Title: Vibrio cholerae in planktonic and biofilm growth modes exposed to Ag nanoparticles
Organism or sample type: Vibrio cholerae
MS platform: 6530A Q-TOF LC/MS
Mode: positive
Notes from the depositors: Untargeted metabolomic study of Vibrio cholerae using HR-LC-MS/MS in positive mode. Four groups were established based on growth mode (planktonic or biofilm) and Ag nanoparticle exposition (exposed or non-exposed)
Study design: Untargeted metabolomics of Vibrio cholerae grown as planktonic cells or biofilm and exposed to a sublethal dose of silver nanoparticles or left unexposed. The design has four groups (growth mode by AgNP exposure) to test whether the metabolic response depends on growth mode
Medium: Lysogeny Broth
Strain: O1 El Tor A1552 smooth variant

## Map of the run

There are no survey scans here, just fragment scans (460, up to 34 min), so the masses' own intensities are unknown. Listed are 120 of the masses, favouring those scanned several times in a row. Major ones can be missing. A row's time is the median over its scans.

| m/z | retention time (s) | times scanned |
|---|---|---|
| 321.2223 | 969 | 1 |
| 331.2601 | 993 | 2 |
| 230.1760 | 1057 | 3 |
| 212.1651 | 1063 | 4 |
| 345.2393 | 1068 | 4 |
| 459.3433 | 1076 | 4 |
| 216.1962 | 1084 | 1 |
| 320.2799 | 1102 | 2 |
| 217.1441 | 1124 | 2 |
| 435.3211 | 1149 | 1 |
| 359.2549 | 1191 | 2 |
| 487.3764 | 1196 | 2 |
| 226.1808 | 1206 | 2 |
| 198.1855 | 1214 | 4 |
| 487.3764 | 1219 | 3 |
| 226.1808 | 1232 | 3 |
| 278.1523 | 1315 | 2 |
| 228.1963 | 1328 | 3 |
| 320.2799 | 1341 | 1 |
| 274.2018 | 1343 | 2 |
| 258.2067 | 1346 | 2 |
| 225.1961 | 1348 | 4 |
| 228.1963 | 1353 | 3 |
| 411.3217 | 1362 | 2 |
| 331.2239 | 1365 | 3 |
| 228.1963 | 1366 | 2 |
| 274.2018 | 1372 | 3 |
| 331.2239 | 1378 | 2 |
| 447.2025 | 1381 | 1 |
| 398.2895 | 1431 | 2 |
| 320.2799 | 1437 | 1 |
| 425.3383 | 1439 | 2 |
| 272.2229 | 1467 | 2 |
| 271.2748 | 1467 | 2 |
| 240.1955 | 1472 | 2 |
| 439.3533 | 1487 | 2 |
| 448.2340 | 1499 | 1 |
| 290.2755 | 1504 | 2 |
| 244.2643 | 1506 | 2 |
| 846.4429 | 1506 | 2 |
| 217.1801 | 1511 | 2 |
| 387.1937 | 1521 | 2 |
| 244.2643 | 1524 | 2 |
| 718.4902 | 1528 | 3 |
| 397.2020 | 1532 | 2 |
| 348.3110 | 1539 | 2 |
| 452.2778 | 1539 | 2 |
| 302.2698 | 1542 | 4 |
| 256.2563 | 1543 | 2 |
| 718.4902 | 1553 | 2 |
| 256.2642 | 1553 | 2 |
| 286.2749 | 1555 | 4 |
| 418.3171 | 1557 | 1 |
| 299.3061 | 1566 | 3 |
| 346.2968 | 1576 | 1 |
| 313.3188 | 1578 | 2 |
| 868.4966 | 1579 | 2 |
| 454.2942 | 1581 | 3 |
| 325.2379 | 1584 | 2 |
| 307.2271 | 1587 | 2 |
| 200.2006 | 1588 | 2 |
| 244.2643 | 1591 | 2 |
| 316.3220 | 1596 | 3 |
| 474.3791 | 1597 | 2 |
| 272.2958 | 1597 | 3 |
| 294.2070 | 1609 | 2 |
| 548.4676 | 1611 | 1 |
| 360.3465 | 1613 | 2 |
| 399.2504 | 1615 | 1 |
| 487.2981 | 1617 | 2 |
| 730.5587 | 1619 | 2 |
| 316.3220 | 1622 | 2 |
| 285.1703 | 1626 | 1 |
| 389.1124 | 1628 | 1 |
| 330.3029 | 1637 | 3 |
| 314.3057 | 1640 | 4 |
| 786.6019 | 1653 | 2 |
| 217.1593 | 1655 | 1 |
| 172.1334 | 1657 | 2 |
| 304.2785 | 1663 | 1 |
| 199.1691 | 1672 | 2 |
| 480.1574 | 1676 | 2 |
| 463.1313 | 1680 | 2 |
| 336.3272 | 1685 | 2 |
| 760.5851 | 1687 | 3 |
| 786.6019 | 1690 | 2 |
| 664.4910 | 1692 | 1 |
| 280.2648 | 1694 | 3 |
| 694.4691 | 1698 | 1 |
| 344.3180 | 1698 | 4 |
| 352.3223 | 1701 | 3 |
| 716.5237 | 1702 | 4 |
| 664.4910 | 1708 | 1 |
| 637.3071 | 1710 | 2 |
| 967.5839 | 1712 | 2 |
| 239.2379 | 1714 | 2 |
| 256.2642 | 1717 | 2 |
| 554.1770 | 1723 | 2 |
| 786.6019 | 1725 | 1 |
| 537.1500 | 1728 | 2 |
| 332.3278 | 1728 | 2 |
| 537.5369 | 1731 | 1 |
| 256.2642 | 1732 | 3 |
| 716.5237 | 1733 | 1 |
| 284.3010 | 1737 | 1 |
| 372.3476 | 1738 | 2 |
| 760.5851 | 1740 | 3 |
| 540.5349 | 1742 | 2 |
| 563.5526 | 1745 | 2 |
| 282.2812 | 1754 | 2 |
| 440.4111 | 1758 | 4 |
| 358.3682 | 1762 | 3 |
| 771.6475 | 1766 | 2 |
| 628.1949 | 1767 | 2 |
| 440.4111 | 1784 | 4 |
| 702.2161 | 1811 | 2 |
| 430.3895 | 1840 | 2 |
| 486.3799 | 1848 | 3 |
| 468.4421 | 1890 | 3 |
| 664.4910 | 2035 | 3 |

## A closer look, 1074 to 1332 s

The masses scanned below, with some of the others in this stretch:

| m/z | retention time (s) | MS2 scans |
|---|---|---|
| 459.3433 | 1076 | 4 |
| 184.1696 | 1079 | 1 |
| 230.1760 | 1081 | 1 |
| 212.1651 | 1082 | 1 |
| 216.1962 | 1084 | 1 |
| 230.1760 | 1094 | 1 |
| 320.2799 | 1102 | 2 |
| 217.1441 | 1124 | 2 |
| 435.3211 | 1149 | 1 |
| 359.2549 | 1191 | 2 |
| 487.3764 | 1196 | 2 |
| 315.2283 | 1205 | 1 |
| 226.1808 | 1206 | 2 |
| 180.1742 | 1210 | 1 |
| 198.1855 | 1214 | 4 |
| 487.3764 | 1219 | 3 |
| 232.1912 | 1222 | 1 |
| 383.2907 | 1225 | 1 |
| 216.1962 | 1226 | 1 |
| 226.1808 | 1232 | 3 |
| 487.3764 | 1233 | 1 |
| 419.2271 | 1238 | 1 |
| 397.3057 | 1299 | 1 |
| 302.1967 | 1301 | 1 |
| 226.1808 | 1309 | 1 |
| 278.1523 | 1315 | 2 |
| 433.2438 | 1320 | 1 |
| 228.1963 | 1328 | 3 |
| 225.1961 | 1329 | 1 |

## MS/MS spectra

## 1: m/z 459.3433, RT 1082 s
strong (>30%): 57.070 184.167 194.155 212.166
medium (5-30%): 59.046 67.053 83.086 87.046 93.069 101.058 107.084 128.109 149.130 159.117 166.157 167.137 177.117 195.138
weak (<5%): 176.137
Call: Ion formula C24H47N2O6+; adduct and structure open. This ion alone may not settle the call.
Annotated peaks:
- 57.070 C4H9+
- 83.086 C6H11+
- 93.069 C7H9+
- 107.084 C8H11+
- 159.117 C12H15+
- 194.155 C12H20NO+
- 195.138 C12H19O2+

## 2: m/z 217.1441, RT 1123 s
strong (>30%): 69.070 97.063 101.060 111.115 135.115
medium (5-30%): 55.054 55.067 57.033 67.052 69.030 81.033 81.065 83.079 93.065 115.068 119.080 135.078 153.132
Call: Ion formula C11H21O4+; adduct and structure open. This scan alone may not settle the call. Much of the strong signal is not assigned to this ion.

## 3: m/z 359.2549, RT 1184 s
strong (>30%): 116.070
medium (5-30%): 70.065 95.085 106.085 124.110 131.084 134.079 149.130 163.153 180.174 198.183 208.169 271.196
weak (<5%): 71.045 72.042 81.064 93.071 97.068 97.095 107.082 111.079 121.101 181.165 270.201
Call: Tentative composition C18H35N2O5+. This scan alone may not settle the call.
Annotated peaks:
- 70.065 C4H8N+
- 95.085 C7H11+
- 107.082 C3H11N2O2+
- 116.070 C5H10NO2+
- 131.084 C10H11+
- 180.174 C12H22N+
- 198.183 C12H24NO+
- 208.169 C13H22NO+

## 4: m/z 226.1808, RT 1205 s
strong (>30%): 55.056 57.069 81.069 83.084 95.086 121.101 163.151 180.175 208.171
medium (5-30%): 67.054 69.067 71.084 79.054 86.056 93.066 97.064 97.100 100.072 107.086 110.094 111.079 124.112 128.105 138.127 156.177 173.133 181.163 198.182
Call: Ion formula C13H24NO2+; adduct and structure open.
Annotated peaks:
- 57.069 C4H9+
- 67.054 C5H7+
- 71.084 C5H11+
- 79.054 C6H7+
- 81.069 C6H9+
- 83.084 C6H11+
- 95.086 C7H11+
- 97.064 C6H9O+
- 97.100 C7H13+
- 107.086 C8H11+
- 111.079 C7H11O+
- 121.101 C9H13+
- 124.112 C8H14N+
- 138.127 C9H16N+ (loss of C4H8O2)
- 173.133 C13H17+ (loss of 2 H2O + NH3)
- 180.175 C12H22N+ (loss of CH2O2)

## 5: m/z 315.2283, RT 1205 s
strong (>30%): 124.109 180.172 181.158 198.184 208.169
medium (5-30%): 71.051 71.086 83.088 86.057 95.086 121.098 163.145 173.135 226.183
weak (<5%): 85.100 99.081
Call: By mass alone: 95.086 C7H11+, 71.086 C5H11+.

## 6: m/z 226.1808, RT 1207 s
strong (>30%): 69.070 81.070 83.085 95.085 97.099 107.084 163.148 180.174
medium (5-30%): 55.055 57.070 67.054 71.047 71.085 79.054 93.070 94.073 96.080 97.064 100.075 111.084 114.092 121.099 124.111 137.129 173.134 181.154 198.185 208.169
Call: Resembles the [M+H-H2O]+ spectrum of FA 13:1;O2 (m/z 227.1642); the precursor differs by +HN -O. 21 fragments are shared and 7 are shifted. That gives C13H24NO2+. Reads as O replaced by NH (such as acid to amide). The scaffold is a hypothesis.
Annotated peaks:
- 55.055 C4H7+
- 57.070 C4H9+
- 67.054 C5H7+
- 69.070 C5H9+
- 71.085 C5H11+
- 79.054 C6H7+
- 81.070 C6H9+
- 83.085 C6H11+
- 93.070 C7H9+
- 95.085 C7H11+
- 96.080 C6H10N+
- 97.064 C6H9O+
- 100.075 C5H10NO+
- 114.092 C6H12NO+
- 124.111 C8H14N+
- 163.148 C12H19+ (loss of CH5NO2)
- 180.174 C12H22N+ (loss of CH2O2)

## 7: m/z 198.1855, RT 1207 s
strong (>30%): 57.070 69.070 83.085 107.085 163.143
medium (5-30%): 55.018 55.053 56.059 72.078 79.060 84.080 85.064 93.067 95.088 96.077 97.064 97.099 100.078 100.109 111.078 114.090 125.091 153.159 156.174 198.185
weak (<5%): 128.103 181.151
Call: Ion formula C12H24NO+; adduct and structure open.
Annotated peaks:
- 55.018 C3H3O+
- 55.053 C4H7+
- 57.070 C4H9+
- 69.070 C5H9+
- 83.085 C6H11+
- 84.080 C5H10N+
- 85.064 C5H9O+
- 97.064 C6H9O+
- 107.085 C8H11+
- 156.174 C10H22N+ (loss of C2H2O)
- 198.185 C12H24NO+ (precursor)

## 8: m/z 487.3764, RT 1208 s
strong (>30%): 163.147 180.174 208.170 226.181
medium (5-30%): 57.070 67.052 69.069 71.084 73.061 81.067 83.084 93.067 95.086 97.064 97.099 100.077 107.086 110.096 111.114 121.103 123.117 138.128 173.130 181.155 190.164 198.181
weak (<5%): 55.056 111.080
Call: Tentative composition C26H51N2O6+.
Annotated peaks:
- 57.070 C4H9+
- 69.069 C5H9+
- 83.084 C6H11+
- 95.086 C7H11+
- 97.064 C6H9O+
- 107.086 C8H11+
- 110.096 C7H12N+
- 123.117 C9H15+
- 138.128 C9H16N+
- 163.147 C12H19+
- 180.174 C12H22N+
- 208.170 C13H22NO+

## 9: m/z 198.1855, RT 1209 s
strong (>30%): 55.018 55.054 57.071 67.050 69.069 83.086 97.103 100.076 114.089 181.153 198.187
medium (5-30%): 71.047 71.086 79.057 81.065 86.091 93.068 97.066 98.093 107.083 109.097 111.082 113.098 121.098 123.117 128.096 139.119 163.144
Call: C12H24NO+; most likely C12H23NO as [M+H]+. No structure assigned.

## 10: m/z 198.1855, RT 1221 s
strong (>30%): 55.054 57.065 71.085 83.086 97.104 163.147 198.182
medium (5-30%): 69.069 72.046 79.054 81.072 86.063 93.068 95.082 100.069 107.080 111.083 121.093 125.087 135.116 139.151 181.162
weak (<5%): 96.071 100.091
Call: Ion formula C12H24NO+; adduct and structure open.
Annotated peaks:
- 55.054 C4H7+
- 69.069 C5H9+
- 71.085 C5H11+
- 79.054 C6H7+
- 83.086 C6H11+
- 135.116 C10H15+
- 163.147 C12H19+ (loss of H2O + NH3)

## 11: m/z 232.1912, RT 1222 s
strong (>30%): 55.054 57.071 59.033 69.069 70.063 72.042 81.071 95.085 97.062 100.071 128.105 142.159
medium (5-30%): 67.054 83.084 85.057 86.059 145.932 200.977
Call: Ion formula C12H26NO3+; adduct and structure open. This scan alone may not settle the call.

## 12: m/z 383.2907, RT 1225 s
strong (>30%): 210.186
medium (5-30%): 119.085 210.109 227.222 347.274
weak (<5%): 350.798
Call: Tentative composition C21H39N2O4+. This scan alone may not settle the call.
Annotated peaks:
- 119.085 C9H11+
- 210.186 C13H24NO+

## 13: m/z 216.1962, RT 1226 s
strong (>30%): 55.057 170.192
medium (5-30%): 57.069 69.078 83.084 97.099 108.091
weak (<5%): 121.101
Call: Tentative composition C12H26NO2+. This ion alone may not settle the call.

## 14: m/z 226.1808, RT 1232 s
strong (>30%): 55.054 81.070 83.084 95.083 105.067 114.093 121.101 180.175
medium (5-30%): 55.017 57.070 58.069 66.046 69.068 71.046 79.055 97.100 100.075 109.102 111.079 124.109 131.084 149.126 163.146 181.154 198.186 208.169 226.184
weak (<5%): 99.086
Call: Ion formula C13H24NO2+; adduct and structure open.
Annotated peaks:
- 55.017 C3H3O+
- 55.054 C4H7+
- 57.070 C4H9+
- 79.055 C6H7+
- 81.070 C6H9+
- 97.100 C7H13+
- 100.075 C5H10NO+
- 109.102 C8H13+
- 121.101 C9H13+
- 131.084 C10H11+
- 180.175 C12H22N+ (loss of CH2O2)
- 208.169 C13H22NO+ (loss of H2O)

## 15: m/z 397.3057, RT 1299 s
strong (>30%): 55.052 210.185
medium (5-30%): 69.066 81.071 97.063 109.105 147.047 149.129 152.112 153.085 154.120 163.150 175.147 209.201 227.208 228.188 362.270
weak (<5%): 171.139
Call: Tentative composition C22H41N2O4+. This scan alone may not settle the call. Much of the strong signal is not assigned to this ion.

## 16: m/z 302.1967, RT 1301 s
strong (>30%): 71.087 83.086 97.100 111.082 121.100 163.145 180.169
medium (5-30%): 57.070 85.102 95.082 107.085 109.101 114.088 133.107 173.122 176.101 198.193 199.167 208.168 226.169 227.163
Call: Tentative composition C15H28NO5+. Much of the strong signal is not assigned to this ion.

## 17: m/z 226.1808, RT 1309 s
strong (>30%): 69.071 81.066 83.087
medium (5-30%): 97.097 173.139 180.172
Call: Ion formula C13H24NO2+; adduct and structure open. This scan alone may not settle the call. Much of the strong signal is not assigned to this ion.

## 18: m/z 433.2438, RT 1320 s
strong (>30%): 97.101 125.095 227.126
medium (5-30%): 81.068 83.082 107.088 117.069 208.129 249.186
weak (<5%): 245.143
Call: Tentative composition C21H37O9+.
Annotated peaks:
- 97.101 C7H13+
- 117.069 C9H9+
- 125.095 C8H13O+
- 227.126 C12H19O4+
- 249.186 C16H25O2+

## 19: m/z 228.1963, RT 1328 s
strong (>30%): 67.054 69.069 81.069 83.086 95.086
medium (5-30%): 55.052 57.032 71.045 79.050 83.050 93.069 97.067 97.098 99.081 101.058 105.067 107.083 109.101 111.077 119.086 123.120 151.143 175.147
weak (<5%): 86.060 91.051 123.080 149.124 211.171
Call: Ion formula C13H26NO2+; adduct and structure open.
Annotated peaks:
- 57.032 C3H5O+
- 67.054 C5H7+
- 69.069 C5H9+
- 81.069 C6H9+
- 83.086 C6H11+
- 86.060 C4H8NO+
- 93.069 C7H9+
- 95.086 C7H11+
- 109.101 C8H13+
- 119.086 C9H11+
- 175.147 C13H19+ (loss of 2 H2O + NH3)

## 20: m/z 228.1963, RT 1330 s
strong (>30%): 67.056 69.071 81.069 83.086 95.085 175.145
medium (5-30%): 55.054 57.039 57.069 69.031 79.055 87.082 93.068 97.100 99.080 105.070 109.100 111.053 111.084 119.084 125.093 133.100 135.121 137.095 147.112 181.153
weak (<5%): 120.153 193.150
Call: Ion formula C13H26NO2+; adduct and structure open.
Annotated peaks:
- 55.054 C4H7+
- 57.069 C4H9+
- 69.071 C5H9+
- 79.055 C6H7+
- 81.069 C6H9+
- 83.086 C6H11+
- 95.085 C7H11+
- 99.080 C6H11O+
- 105.070 C8H9+
- 109.100 C8H13+
- 133.100 C10H13+

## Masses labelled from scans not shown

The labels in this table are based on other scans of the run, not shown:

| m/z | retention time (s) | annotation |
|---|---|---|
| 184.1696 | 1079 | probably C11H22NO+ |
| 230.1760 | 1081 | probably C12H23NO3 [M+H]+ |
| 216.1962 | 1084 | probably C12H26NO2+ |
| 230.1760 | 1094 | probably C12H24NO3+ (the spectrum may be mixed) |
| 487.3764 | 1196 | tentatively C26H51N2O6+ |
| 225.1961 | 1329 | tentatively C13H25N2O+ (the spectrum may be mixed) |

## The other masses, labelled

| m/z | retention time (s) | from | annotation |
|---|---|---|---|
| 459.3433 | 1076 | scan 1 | probably C24H47N2O6+ |
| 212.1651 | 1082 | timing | probably [M+H-H2O]+ of the molecule that gives 230.1760 (C12H23NO3) |
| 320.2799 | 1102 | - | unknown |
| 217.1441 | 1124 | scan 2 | probably C11H21O4+ (the spectrum may be mixed) |
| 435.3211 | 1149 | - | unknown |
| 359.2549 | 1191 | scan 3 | tentatively C18H35N2O5+ |
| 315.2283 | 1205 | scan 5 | unknown |
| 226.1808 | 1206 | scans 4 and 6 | C13H24NO2+ |
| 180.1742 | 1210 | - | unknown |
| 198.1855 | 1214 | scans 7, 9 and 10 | probably C12H23NO [M+H]+ |
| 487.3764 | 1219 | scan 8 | tentatively C26H51N2O6+ |
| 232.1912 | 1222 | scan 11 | probably C12H26NO3+ |
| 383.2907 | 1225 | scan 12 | tentatively C21H39N2O4+ |
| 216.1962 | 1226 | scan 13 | tentatively C12H26NO2+ |
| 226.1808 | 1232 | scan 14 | C13H24NO2+ |
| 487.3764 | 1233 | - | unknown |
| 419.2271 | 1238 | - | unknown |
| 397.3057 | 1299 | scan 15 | tentatively C22H41N2O4+ (the spectrum may be mixed) |
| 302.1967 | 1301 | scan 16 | tentatively C15H28NO5+ (the spectrum may be mixed) |
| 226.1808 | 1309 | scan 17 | probably C13H24NO2+ (the spectrum may be mixed) |
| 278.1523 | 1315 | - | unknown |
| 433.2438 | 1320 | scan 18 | tentatively C21H37O9+ |
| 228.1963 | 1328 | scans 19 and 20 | C13H26NO2+ |

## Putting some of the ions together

- At 1081 s, 2 masses probably come from one molecule, C12H23NO3: 230.1760 [M+H]+ and 212.1651 [M+H-H2O]+.